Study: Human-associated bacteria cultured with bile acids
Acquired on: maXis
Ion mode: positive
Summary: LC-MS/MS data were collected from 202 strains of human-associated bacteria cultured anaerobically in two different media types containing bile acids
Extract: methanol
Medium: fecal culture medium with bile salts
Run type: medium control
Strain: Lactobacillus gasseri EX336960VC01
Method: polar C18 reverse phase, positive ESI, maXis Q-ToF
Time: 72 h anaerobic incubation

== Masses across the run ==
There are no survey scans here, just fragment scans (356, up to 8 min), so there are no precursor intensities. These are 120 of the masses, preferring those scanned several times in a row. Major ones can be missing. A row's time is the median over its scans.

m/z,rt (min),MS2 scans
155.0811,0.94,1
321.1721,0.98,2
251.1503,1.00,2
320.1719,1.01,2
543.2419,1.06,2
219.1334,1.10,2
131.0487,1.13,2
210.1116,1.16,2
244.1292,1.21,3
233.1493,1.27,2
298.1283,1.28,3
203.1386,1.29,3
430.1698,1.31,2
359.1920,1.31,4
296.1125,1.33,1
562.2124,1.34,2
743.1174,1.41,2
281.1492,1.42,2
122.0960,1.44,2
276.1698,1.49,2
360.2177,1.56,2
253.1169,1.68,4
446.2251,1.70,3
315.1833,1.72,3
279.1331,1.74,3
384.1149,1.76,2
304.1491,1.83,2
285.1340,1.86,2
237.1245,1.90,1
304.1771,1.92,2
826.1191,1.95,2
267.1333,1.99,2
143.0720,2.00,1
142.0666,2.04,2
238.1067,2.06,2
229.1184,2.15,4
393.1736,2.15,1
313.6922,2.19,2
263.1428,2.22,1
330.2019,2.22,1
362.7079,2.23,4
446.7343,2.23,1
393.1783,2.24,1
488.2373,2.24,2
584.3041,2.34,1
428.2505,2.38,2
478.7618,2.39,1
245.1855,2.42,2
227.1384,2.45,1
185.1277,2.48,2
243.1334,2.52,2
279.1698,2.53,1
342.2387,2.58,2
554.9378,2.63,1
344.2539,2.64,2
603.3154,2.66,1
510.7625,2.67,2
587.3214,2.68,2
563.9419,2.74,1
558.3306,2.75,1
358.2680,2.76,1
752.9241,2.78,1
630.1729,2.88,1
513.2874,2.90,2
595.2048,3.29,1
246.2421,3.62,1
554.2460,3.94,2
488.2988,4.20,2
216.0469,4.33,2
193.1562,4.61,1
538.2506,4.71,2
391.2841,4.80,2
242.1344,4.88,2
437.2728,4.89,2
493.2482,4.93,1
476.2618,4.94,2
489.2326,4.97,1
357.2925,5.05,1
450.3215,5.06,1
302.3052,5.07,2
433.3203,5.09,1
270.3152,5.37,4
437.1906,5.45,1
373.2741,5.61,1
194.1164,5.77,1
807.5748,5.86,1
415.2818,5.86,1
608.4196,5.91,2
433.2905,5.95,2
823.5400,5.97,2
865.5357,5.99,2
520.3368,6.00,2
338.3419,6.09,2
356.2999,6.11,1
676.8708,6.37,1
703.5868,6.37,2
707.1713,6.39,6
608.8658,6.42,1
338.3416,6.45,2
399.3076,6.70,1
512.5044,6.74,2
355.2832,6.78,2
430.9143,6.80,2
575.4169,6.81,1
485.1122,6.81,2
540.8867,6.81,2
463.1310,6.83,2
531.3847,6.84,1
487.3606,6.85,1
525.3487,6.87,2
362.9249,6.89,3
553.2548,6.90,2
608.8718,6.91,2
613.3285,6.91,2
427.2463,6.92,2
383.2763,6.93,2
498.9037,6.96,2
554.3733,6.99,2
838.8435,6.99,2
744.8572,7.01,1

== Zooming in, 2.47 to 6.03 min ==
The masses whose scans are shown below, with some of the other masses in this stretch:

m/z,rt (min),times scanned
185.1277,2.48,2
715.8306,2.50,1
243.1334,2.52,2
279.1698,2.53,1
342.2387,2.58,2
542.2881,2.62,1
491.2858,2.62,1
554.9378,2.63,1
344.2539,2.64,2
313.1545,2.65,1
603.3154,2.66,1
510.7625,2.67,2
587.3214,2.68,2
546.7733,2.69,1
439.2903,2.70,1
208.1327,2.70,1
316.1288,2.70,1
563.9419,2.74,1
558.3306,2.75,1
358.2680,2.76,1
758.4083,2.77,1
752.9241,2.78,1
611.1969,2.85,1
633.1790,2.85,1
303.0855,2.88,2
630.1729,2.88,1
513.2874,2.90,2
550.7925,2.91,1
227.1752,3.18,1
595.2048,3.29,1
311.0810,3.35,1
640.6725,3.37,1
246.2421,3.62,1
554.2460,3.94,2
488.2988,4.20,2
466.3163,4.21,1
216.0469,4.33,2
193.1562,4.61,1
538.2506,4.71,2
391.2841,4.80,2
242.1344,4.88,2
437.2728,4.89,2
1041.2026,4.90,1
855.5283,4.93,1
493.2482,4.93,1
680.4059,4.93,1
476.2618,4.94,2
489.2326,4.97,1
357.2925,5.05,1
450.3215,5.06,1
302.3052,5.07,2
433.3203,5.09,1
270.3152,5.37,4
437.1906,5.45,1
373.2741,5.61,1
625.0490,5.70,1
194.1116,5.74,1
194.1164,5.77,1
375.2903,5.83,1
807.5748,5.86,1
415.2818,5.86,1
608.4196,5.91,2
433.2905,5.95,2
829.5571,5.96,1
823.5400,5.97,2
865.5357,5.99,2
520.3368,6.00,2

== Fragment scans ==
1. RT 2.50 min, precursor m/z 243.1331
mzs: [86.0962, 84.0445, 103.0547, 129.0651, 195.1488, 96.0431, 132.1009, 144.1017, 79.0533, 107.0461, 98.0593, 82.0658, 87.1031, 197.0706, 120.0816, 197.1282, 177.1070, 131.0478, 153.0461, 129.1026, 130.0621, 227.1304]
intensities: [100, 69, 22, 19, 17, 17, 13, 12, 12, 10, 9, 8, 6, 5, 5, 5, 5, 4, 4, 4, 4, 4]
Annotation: Ion formula C11H19N2O4+; adduct and structure open. (p = 1.00).
Fragment ions: 79.0533 C6H7+; 82.0658 C5H8N+; 84.0445 C4H6NO+; 86.0962 C5H12N+; 98.0593 C5H8NO+; 103.0547 C8H7+; 107.0461 C2H7N2O3+; 120.0816 C8H10N+; 129.0651 C5H9N2O2+; 129.1026 C6H13N2O+; 144.1017 C7H14NO2+ loss of C4H5NO2; 197.1282 C10H17N2O2+ loss of CH2O2

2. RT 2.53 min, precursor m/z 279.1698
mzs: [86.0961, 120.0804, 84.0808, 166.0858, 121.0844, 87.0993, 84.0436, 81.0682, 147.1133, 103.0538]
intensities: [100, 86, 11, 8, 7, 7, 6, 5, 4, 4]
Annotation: C15H22N2O3, [M+H]+: H-Leu-Phe-OH or an isomer (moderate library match). CC(C)CC(N)C(=O)NC(Cc1ccccc1)C(=O)O. (Organic acids and derivatives / Carboxylic acids and derivatives).
Fragment ions: 84.0436 C4H6NO+; 84.0808 C5H10N+; 86.0961 C5H12N+; 120.0804 C8H10N+; 147.1133 C6H15N2O2+; 166.0858 C9H12NO2+

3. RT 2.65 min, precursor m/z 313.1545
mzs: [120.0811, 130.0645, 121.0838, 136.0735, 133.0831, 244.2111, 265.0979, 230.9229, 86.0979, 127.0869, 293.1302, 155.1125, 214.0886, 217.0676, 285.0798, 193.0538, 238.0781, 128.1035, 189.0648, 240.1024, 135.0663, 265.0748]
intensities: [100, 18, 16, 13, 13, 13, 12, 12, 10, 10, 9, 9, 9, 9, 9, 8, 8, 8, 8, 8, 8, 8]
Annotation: Tentatively Phe-Phe, NC(Cc1ccccc1)C(=O)NC(Cc1ccccc1)C(=O)O or a related isomer (C18H20N2O3, [M+H]+). (p = 0.56).
Fragment ions: 120.0811 C8H10N+; 127.0869 C6H11N2O+; 130.0645 C9H8N+; 189.0648 C10H9N2O2+; 240.1024 C15H14NO2+ loss of C3H7NO; 265.0979 C16H13N2O2+

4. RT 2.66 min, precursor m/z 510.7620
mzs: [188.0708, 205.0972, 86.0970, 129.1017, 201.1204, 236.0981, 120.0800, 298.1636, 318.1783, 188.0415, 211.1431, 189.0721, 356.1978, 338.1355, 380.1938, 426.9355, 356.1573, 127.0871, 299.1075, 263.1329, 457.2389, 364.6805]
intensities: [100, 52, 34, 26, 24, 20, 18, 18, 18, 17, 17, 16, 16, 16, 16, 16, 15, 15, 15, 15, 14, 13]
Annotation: Fragments with one fitting formula: 127.0871 C6H11N2O+, 120.0800 C8H10N+, 86.0970 C5H12N+. Commonly read as 120.0800 (phenylalanine immonium), 86.0970 (leucine or isoleucine immonium), though other structures fit.

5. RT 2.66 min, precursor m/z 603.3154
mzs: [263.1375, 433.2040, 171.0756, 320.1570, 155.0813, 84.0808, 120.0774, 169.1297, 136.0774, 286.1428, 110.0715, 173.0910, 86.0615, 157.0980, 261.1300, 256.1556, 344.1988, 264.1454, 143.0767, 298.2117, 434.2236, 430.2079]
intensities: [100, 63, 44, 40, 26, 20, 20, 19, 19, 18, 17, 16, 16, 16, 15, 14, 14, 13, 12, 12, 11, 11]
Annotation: Best ion formula, uncertain: C29H43N6O8+. (p = 0.53).
Fragment ions: 84.0808 C5H10N+; 110.0715 C5H8N3+; 120.0774 C3H10N3O2+; 155.0813 C7H11N2O2+; 157.0980 C7H13N2O2+; 171.0756 C7H11N2O3+; 261.1300 C8H17N6O4+; 286.1428 C17H20NO3+; 298.2117 C15H28N3O3+; 320.1570 C11H22N5O6+; 430.2079 C21H28N5O5+; 433.2040 C16H29N6O8+; 434.2236 C17H32N5O8+

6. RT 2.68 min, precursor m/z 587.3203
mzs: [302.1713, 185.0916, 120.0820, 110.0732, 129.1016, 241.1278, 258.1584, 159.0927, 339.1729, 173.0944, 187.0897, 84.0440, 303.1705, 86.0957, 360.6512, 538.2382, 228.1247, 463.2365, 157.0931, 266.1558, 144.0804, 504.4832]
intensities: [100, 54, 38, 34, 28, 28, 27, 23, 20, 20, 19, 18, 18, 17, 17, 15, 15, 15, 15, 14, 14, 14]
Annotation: Ion C29H43N6O7+, likely [M+H]+ of C29H42N6O7; structure open. (p = 0.81). Likely class: Polypeptides. This scan alone may not settle the call.
Fragment ions: 84.0440 C4H6NO+; 86.0957 C5H12N+; 129.1016 C6H13N2O+; 144.0804 C10H10N+; 173.0944 C10H11N3+•; 185.0916 C8H13N2O3+; 228.1247 C12H14N5+; 241.1278 C9H21O7+; 302.1713 C13H24N3O5+; 303.1705 C17H23N2O3+; 463.2365 C26H31N4O4+

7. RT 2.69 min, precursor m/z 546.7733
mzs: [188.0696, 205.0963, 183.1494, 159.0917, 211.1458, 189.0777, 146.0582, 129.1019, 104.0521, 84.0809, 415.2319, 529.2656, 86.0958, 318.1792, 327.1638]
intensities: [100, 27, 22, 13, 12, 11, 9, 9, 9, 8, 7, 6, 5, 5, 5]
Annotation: Fragments with one fitting formula: 159.0917 C10H11N2+, 86.0958 C5H12N+, 84.0809 C5H10N+.

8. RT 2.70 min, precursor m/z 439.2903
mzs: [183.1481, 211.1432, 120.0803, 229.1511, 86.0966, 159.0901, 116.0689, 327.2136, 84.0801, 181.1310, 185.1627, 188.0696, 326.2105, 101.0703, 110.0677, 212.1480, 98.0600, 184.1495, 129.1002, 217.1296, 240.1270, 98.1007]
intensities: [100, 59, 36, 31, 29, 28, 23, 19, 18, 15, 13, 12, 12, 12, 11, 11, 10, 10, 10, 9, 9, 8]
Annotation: Best ion formula, uncertain: C22H39N4O5+. This scan alone may not settle the call. (p = 0.79).
Fragment ions: 84.0801 C5H10N+; 86.0966 C5H12N+; 98.0600 C5H8NO+; 101.0703 C4H9N2O+; 120.0803 C8H10N+; 183.1481 C10H19N2O+; 211.1432 C11H19N2O2+; 217.1296 C8H17N4O3+; 326.2105 C21H28NO2+; 327.2136 C16H29N3O4+•

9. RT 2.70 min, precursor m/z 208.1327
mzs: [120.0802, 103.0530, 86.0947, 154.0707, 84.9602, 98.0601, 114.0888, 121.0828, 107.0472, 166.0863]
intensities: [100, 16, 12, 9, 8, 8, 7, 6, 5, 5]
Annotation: Ion formula C12H18NO2+; adduct and structure open. (p = 0.97). Likely class: Carboxylic acids and derivatives. This scan alone may not settle the call.
Fragment ions: 98.0601 C5H8NO+; 120.0802 C8H10N+ loss of C4H8O2; 166.0863 C9H12NO2+ loss of C3H6

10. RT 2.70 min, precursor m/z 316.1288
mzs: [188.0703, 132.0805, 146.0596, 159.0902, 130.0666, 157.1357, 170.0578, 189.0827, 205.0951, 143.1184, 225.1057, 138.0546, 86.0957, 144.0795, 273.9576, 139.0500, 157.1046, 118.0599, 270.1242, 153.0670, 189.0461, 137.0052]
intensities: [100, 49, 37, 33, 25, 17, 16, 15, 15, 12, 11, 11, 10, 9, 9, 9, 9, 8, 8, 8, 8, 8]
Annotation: Ion formula C16H18N3O4+; adduct and structure open. (p = 0.99). Likely class: Carboxylic acids and derivatives.
Fragment ions: 86.0957 C5H12N+; 132.0805 C9H10N+; 138.0546 C7H8NO2+; 139.0500 C6H7N2O2+; 146.0596 C9H8NO+; 170.0578 C8H10O4+•; 188.0703 C11H10NO2+; 270.1242 C15H16N3O2+ loss of CH2O2

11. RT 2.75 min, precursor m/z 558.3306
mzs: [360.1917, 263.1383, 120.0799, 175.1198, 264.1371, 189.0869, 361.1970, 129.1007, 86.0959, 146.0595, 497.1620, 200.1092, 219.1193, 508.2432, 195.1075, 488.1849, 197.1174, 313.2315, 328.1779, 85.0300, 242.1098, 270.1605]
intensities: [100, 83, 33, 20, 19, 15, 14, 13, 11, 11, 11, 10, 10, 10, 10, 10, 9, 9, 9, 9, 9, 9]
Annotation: Tentatively CC(C)C(N)C(=O)NC(C(=O)N1CCCC1C(=O)N1CCCC1C(=O)NC(Cc1ccccc1)C(=O)O)C(C)C or a related isomer (C29H43N5O6, [M+H]+). This scan alone may not settle the call. (p = 0.50).
Fragment ions: 86.0959 C5H12N+; 120.0799 C8H10N+; 146.0595 C9H8NO+; 175.1198 C6H15N4O2+; 189.0869 C7H13N2O4+; 197.1174 C11H17O3+; 242.1098 C5H16N5O6+; 263.1383 C14H19N2O3+; 270.1605 C16H20N3O+; 360.1917 C19H26N3O4+
Candidates for C29H43N5O6 [M+H]+, with the chance of each: CC(C)C(N)C(=O)NC(C(=O)N1CCCC1C(=O)N1CCCC1C(=O)NC(Cc1ccccc1)C(=O)O)C(C)C: 0.36; something else: 0.64

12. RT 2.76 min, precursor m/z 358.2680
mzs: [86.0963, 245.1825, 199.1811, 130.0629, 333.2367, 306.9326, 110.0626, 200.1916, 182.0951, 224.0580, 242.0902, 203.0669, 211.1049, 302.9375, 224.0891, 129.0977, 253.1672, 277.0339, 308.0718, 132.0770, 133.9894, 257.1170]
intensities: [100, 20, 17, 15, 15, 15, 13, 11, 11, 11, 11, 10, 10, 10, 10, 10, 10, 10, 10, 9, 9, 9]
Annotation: Best ion formula, uncertain: C18H36N3O4+. This scan alone may not settle the call.

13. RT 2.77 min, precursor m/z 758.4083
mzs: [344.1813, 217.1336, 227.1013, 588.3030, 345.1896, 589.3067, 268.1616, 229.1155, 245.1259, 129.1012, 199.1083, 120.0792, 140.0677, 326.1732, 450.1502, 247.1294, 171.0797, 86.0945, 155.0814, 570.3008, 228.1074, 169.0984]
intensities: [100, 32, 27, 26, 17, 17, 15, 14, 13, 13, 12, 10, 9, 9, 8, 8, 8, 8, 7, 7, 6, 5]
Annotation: Ion C37H56N7O10+, likely [M+H]+ of C37H55N7O10; structure open. (p = 0.83). Likely class: Carboxylic acids and derivatives.
Fragment ions: 155.0814 C7H11N2O2+; 171.0797 C12H11O+; 199.1083 C9H15N2O3+; 217.1336 C13H17N2O+; 229.1155 C5H17N4O6+; 268.1616 C8H22N5O5+; 450.1502 C20H24N3O9+; 588.3030 C29H42N5O8+
Candidates for C37H55N7O10 [M+H]+, with the chance of each: CC(NC(=O)C(N)C(C)C)C(=O)N1CCCC1C(=O)NC(Cc1ccccc1)C(=O)N1CCCC1C(=O)NC(CCC(=O)O)C(=O)NC(C(=O)O)C(C)C (in silico): 0.22; something else: 0.78

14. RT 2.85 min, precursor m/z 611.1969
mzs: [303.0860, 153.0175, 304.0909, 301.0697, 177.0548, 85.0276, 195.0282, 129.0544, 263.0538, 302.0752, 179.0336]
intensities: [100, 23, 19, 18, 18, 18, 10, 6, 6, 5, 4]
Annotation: C28H34O15, seen as [M+H]+. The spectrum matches Hesperidin, COc1ccc(C2CC(=O)c3c(O)cc(OC4OC(COC5OC(C)C(O)C(O)C5O)C(O)C(O)C4O)cc3O2)cc1O (MSI level 2). The spectrum does not separate it from Neohesperidin (COc1ccc(C2CC(=O)c3c(O)cc(OC4OC(CO)C(O)C(O)C4OC4OC(C)C(O)C(O)C4O)cc3O2)cc1O). Class: Flavonoids.
Fragment ions: 85.0276 C4H5O2+; 129.0544 C6H9O3+; 153.0175 C7H5O4+; 177.0548 C10H9O3+; 179.0336 C9H7O4+; 195.0282 C9H7O5+; 263.0538 C13H11O6+; 301.0697 C16H13O6+; 303.0860 C16H15O6+

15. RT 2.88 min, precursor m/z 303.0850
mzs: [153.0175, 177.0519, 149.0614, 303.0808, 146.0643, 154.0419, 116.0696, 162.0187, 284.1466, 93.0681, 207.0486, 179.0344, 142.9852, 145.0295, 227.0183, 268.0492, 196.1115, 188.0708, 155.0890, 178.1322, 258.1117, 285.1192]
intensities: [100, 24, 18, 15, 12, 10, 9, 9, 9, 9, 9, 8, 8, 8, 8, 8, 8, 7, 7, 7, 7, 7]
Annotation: Best ion formula, uncertain: C16H15O6+. (p = 0.66).
Fragment ions: 153.0175 C7H5O4+; 179.0344 C9H7O4+

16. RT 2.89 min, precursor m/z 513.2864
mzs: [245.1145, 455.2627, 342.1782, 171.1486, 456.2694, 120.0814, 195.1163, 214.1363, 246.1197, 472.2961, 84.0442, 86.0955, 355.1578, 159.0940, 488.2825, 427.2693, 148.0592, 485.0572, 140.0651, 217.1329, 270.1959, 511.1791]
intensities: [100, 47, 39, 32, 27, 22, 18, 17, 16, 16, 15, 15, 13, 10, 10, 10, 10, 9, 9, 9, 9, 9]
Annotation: Fragments with one fitting formula: 120.0814 C8H10N+, 86.0955 C5H12N+, 84.0442 C4H6NO+. Commonly read as 120.0814 (phenylalanine immonium), 84.0442 (glutamate or glutamine fragment), though other structures fit.

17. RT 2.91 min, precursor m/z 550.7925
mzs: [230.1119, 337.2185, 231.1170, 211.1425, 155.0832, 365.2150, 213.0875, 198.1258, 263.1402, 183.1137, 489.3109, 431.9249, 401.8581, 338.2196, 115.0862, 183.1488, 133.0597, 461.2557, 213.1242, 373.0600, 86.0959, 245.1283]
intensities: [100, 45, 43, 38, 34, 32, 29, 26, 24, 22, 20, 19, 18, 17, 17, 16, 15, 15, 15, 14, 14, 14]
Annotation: Fragments with one fitting formula: 115.0862 C5H11N2O+, 86.0959 C5H12N+.

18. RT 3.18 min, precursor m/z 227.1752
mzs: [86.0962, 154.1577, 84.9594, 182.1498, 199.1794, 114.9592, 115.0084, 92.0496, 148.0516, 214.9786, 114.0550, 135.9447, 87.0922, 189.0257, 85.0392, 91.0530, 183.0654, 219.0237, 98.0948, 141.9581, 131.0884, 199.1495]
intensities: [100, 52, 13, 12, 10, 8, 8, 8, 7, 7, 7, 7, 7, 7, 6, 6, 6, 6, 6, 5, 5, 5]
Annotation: Ion C12H23N2O2+, likely [M+H]+ of C12H22N2O2; structure open. (p = 0.77). Likely class: Carboxylic acids and derivatives.
Fragment ions: 85.0392 C3H5N2O+; 86.0962 C5H12N+; 87.0922 C4H11N2+; 92.0496 C6H6N+; 114.0550 C5H8NO2+; 199.1794 C11H23N2O+ loss of CO
Candidates for C12H22N2O2 [M+H]+, with the chance of each: Cyclo(L-leucyl-leucyl), CC(C)CC1NC(=O)C(CC(C)C)NC1=O: 0.10; Cyclo-(Leu-Ile), CCC(C)C1N=C(O)C(CC(C)C)N=C1O: 0.05; something else: 0.85

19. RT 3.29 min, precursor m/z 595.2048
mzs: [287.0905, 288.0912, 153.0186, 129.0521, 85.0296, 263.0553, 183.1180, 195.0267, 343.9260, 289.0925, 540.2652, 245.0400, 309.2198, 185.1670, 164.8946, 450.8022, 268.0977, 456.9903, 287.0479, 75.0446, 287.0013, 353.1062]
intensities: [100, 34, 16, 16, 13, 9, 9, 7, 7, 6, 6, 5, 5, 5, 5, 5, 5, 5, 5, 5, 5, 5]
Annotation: Ion formula C28H35O14+; adduct and structure open. (p = 0.95).
Fragment ions: 75.0446 C3H7O2+; 153.0186 C7H5O4+; 263.0553 C13H11O6+; 287.0905 C16H15O5+; 309.2198 C22H29O+; 353.1062 C13H21O11+
Candidates for C28H34O14 [M+H]+, with the chance of each: isosakuranetin-7-O-neohesperidoside, COc1ccc(C2CC(=O)c3c(O)cc(OC4OC(CO)C(O)C(O)C4OC4OC(C)C(O)C(O)C4O)cc3O2)cc1: 0.11; something else: 0.89

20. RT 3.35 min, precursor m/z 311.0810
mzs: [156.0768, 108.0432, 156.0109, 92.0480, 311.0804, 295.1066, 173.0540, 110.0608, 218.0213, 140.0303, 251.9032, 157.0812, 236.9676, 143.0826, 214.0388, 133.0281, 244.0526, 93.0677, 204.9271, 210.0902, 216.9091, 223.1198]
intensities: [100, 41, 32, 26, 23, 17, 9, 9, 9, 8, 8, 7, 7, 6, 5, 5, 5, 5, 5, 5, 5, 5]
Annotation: Tentatively Sulfadimethoxine, COc1cc(NS(=O)(=O)c2ccc(N)cc2)nc(OC)n1 (C12H14N4O4S, [M+H]+). (p = 0.56). Likely class: Benzene and substituted derivatives.
Fragment ions: 108.0432 C4H4N4+•; 110.0608 C6H8NO+; 133.0281 C8H5O2+; 156.0109 C6H6NO2S+; 156.0768 C6H10N3O2+; 223.1198 C10H15N4O2+ loss of C2O2S; 311.0804 C12H15N4O4S+ precursor
Candidates for C12H14N4O4S [M+H]+, with the chance of each: Sulfadimethoxine, COc1cc(NS(=O)(=O)c2ccc(N)cc2)nc(OC)n1: 0.56; Sulfadoxine, COc1ncnc(NS(=O)(=O)c2ccc(N)cc2)c1OC: 0.08; sulphamoprine, COc1cc(OC)nc(NS(=O)(=O)c2ccc(N)cc2)n1: 0.08; something else: 0.28

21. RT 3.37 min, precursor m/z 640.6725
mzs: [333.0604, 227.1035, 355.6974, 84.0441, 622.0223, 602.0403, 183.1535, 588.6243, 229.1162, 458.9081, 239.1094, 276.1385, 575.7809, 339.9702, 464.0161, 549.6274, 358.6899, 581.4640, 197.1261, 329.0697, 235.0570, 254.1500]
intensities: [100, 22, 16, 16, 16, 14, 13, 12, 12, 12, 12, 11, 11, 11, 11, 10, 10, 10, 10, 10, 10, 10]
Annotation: Fragments with one fitting formula: 84.0441 C4H6NO+. Commonly read as 84.0441 (glutamate or glutamine fragment), though other structures fit.

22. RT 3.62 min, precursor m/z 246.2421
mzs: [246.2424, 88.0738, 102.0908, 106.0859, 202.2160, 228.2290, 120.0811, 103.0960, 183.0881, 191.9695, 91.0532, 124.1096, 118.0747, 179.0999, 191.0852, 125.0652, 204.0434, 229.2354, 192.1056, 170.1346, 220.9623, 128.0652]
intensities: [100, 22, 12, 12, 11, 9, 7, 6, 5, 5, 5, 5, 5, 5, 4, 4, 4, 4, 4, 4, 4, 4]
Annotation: Best ion formula, uncertain: C14H32NO2+.

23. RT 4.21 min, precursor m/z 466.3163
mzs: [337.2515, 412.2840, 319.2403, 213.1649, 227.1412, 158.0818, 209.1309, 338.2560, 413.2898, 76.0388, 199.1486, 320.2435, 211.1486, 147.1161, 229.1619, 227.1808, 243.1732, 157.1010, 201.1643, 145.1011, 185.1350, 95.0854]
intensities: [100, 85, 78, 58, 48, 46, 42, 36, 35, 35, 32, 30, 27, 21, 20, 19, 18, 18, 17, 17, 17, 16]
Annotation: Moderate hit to glycocholic acid, CC(CCC(=O)NCC(=O)O)C1CCC2C3C(O)CC4CC(O)CCC4(C)C3CC(O)C12C; C26H43NO6 as [M+H]+. The formula is firmer than the structure.
Fragment ions: 95.0854 C7H11+; 145.1011 C11H13+; 147.1161 C11H15+; 157.1010 C12H13+; 158.0818 C7H12NO3+; 199.1486 C15H19+; 201.1643 C15H21+; 211.1486 C16H19+; 213.1649 C16H21+; 319.2403 C24H31+; 337.2515 C24H33O+; 412.2840 C26H38NO3+ loss of 3 H2O

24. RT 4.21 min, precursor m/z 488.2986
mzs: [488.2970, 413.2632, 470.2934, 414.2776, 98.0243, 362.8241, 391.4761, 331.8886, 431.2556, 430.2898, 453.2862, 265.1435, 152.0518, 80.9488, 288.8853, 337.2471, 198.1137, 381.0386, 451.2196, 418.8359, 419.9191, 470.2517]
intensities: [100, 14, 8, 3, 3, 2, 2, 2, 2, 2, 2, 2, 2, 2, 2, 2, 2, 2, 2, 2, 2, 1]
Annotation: Comes out with scan 23, and the two masses fit one molecule, C26H43NO6, as [M+H]+ there and [M+Na]+ here. That would make the ion C26H43NNaO6+.

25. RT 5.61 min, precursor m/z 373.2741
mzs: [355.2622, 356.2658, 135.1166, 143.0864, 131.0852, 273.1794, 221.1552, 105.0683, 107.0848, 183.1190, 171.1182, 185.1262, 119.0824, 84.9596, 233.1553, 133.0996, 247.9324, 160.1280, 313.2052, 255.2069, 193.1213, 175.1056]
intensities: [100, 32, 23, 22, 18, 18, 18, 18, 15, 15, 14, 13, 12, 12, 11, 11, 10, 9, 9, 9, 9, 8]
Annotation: Ion formula C24H37O3+; adduct and structure open. (p = 1.00). Likely class: Steroids and steroid derivatives.
Fragment ions: 107.0848 C8H11+; 131.0852 C10H11+; 135.1166 C10H15+; 143.0864 C11H11+; 193.1213 C12H17O2+; 355.2622 C24H35O2+ loss of H2O

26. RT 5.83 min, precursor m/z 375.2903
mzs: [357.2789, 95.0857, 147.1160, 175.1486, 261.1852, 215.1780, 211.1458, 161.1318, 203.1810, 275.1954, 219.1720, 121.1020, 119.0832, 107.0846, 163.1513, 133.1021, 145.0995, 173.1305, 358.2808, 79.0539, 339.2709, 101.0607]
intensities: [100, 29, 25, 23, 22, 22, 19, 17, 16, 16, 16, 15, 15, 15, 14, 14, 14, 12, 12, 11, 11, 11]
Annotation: Ion formula C24H39O3+; adduct and structure open. (p = 1.00). Likely class: Steroids and steroid derivatives.
Fragment ions: 79.0539 C6H7+; 95.0857 C7H11+; 101.0607 C5H9O2+; 107.0846 C8H11+; 121.1020 C9H13+; 133.1021 C10H13+; 147.1160 C11H15+; 161.1318 C12H17+; 175.1486 C13H19+; 261.1852 C17H25O2+; 357.2789 C24H37O2+ loss of H2O

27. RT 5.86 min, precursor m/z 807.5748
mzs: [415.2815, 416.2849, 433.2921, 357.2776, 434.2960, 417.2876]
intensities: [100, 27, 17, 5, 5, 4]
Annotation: Ion formula C48H80NaO8+; adduct and structure open. (p = 0.97).
Fragment ions: 415.2815 C24H40NaO4+; 433.2921 C24H42NaO5+

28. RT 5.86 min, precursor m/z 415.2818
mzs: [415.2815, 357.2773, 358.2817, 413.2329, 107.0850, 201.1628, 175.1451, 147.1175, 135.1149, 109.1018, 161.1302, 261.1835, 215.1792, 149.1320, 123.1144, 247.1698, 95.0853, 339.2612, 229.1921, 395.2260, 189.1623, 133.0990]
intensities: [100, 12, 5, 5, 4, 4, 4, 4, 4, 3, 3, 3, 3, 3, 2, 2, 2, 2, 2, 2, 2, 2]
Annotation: Likely Deoxycholic acid, CC(CCC(=O)O)C1CCC2C3CCC4CC(O)CCC4(C)C3CC(O)C12C or a close isomer (C24H40O4, [M+Na]+). (p = 0.85).
Fragment ions: 95.0853 C7H11+; 107.0850 C8H11+; 109.1018 C8H13+; 147.1175 C11H15+; 149.1320 C11H17+; 201.1628 C15H21+; 215.1792 C16H23+; 247.1698 C16H23O2+; 415.2815 C24H40NaO4+ precursor
Candidates for C24H40O4 [M+Na]+, with the chance of each: Deoxycholic acid, CC(CCC(=O)O)C1CCC2C3CCC4CC(O)CCC4(C)C3CC(O)C12C: 0.33; CC(CCC(=O)O)C1CCC2C3CCC4CC(O)CCC4(C)C3C(O)CC12C: 0.08; CC(CCC(=O)O)C1CC(O)C2C3CCC4CC(O)CCC4(C)C3CCC12C: 0.04; Avideoxycholic acid, CC(CCC(=O)O)C1C(O)CC2C3CCC4CC(O)CCC4(C)C3CCC21C: 0.04; 1beta,3alpha-Dihydroxy-5beta-cholan-24-oic Acid, CC(CCC(=O)O)C1CCC2C3CCC4CC(O)CC(O)C4(C)C3CCC12C: 0.03; something else: 0.48

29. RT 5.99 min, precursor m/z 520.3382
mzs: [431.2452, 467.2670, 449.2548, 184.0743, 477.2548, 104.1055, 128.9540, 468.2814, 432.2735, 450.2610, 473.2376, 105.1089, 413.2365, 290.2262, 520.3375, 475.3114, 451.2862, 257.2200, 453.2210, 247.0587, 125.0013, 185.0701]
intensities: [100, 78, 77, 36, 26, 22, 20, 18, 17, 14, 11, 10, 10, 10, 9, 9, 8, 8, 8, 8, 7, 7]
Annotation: Level 3: LPC 18:2 | C26H50NO7P | [M+H]+.
Fragment ions: 184.0743 C5H15NO4P+; 431.2452 C21H38NO6P+•; 520.3375 C26H51NO7P+ precursor

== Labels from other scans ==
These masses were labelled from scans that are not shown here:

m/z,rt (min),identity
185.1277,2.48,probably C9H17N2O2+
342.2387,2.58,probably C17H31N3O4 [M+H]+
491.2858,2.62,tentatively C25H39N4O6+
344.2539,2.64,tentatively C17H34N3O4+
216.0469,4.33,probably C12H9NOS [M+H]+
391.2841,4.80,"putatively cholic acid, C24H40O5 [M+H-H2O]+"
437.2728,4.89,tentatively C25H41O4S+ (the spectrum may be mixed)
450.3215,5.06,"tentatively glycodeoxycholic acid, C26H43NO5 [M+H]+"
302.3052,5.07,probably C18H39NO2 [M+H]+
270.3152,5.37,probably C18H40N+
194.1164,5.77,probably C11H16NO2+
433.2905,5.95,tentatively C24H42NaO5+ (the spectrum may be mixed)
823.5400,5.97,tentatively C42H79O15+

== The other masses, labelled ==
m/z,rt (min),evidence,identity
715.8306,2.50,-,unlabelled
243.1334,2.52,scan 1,C11H19N2O4+
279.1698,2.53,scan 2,"tentatively H-Leu-Phe-OH or an isomer, C15H22N2O3 [M+H]+"
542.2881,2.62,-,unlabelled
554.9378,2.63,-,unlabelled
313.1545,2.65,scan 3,"tentatively Phe-Phe or an isomer, C18H20N2O3 [M+H]+"
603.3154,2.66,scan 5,tentatively C29H43N6O8+
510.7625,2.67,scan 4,unlabelled
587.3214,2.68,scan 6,probably C29H42N6O7 [M+H]+
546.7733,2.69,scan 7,unlabelled
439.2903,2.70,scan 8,tentatively C22H39N4O5+
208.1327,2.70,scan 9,probably C12H18NO2+
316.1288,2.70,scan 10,C16H18N3O4+
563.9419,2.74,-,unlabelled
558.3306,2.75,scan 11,"tentatively CC(C)C(N)C(=O)NC(C(=O)N1CCCC1C(=O)N1CCCC1C(=O)NC(Cc1ccccc1)C(=O)O)C(C)C or an isomer, C29H43N5O6 [M+H]+"
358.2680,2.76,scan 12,tentatively C18H36N3O4+
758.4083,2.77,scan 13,probably C37H55N7O10 [M+H]+
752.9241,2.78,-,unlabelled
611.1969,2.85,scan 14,"putatively Hesperidin or an isomer, C28H34O15 [M+H]+"
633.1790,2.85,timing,probably [M+Na]+ of the molecule that gives 611.1969 (putatively Hesperidin or an isomer)
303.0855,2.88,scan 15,tentatively C16H15O6+
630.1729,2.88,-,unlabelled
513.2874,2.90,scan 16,unlabelled
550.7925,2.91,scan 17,unlabelled
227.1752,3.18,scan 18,probably C12H22N2O2 [M+H]+
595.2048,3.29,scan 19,C28H35O14+
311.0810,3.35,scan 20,"tentatively Sulfadimethoxine, C12H14N4O4S [M+H]+, often an added standard"
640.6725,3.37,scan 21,unlabelled
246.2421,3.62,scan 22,tentatively C14H32NO2+
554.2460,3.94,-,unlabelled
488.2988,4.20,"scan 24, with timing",probably [M+Na]+ of the molecule that gives 466.3163 (tentatively glycocholic acid or an isomer)
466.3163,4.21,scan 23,"tentatively glycocholic acid or an isomer, C26H43NO6 [M+H]+"
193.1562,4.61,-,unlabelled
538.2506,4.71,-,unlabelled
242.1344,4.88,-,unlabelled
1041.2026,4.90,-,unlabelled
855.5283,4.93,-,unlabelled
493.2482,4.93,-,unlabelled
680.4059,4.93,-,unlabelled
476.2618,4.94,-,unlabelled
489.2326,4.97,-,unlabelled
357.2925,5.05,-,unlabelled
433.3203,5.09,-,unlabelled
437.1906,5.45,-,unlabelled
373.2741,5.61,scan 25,C24H37O3+
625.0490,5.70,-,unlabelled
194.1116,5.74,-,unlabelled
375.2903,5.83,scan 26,C24H39O3+
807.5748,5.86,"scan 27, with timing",probably [2M+Na]+ of the molecule that gives 415.2818 (likely Deoxycholic acid or an isomer)
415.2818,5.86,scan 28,"likely Deoxycholic acid or an isomer, C24H40O4 [M+Na]+"
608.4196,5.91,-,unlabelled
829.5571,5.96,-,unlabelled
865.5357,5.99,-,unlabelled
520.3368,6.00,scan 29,"LPC 18:2, C26H50NO7P [M+H]+"

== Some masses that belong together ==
- At 2.85 min, 2 masses probably come from one molecule, putatively Hesperidin or an isomer (C28H34O15): 611.1969 [M+H]+ and 633.1790 [M+Na]+.
- At 4.21 min, 2 masses probably come from one molecule, tentatively glycocholic acid or an isomer (C26H43NO6): 466.3163 [M+H]+ and 488.2988 [M+Na]+.
- At 5.86 min, 2 masses probably come from one molecule, likely Deoxycholic acid or an isomer (C24H40O4): 415.2818 [M+Na]+ and 807.5748 [2M+Na]+.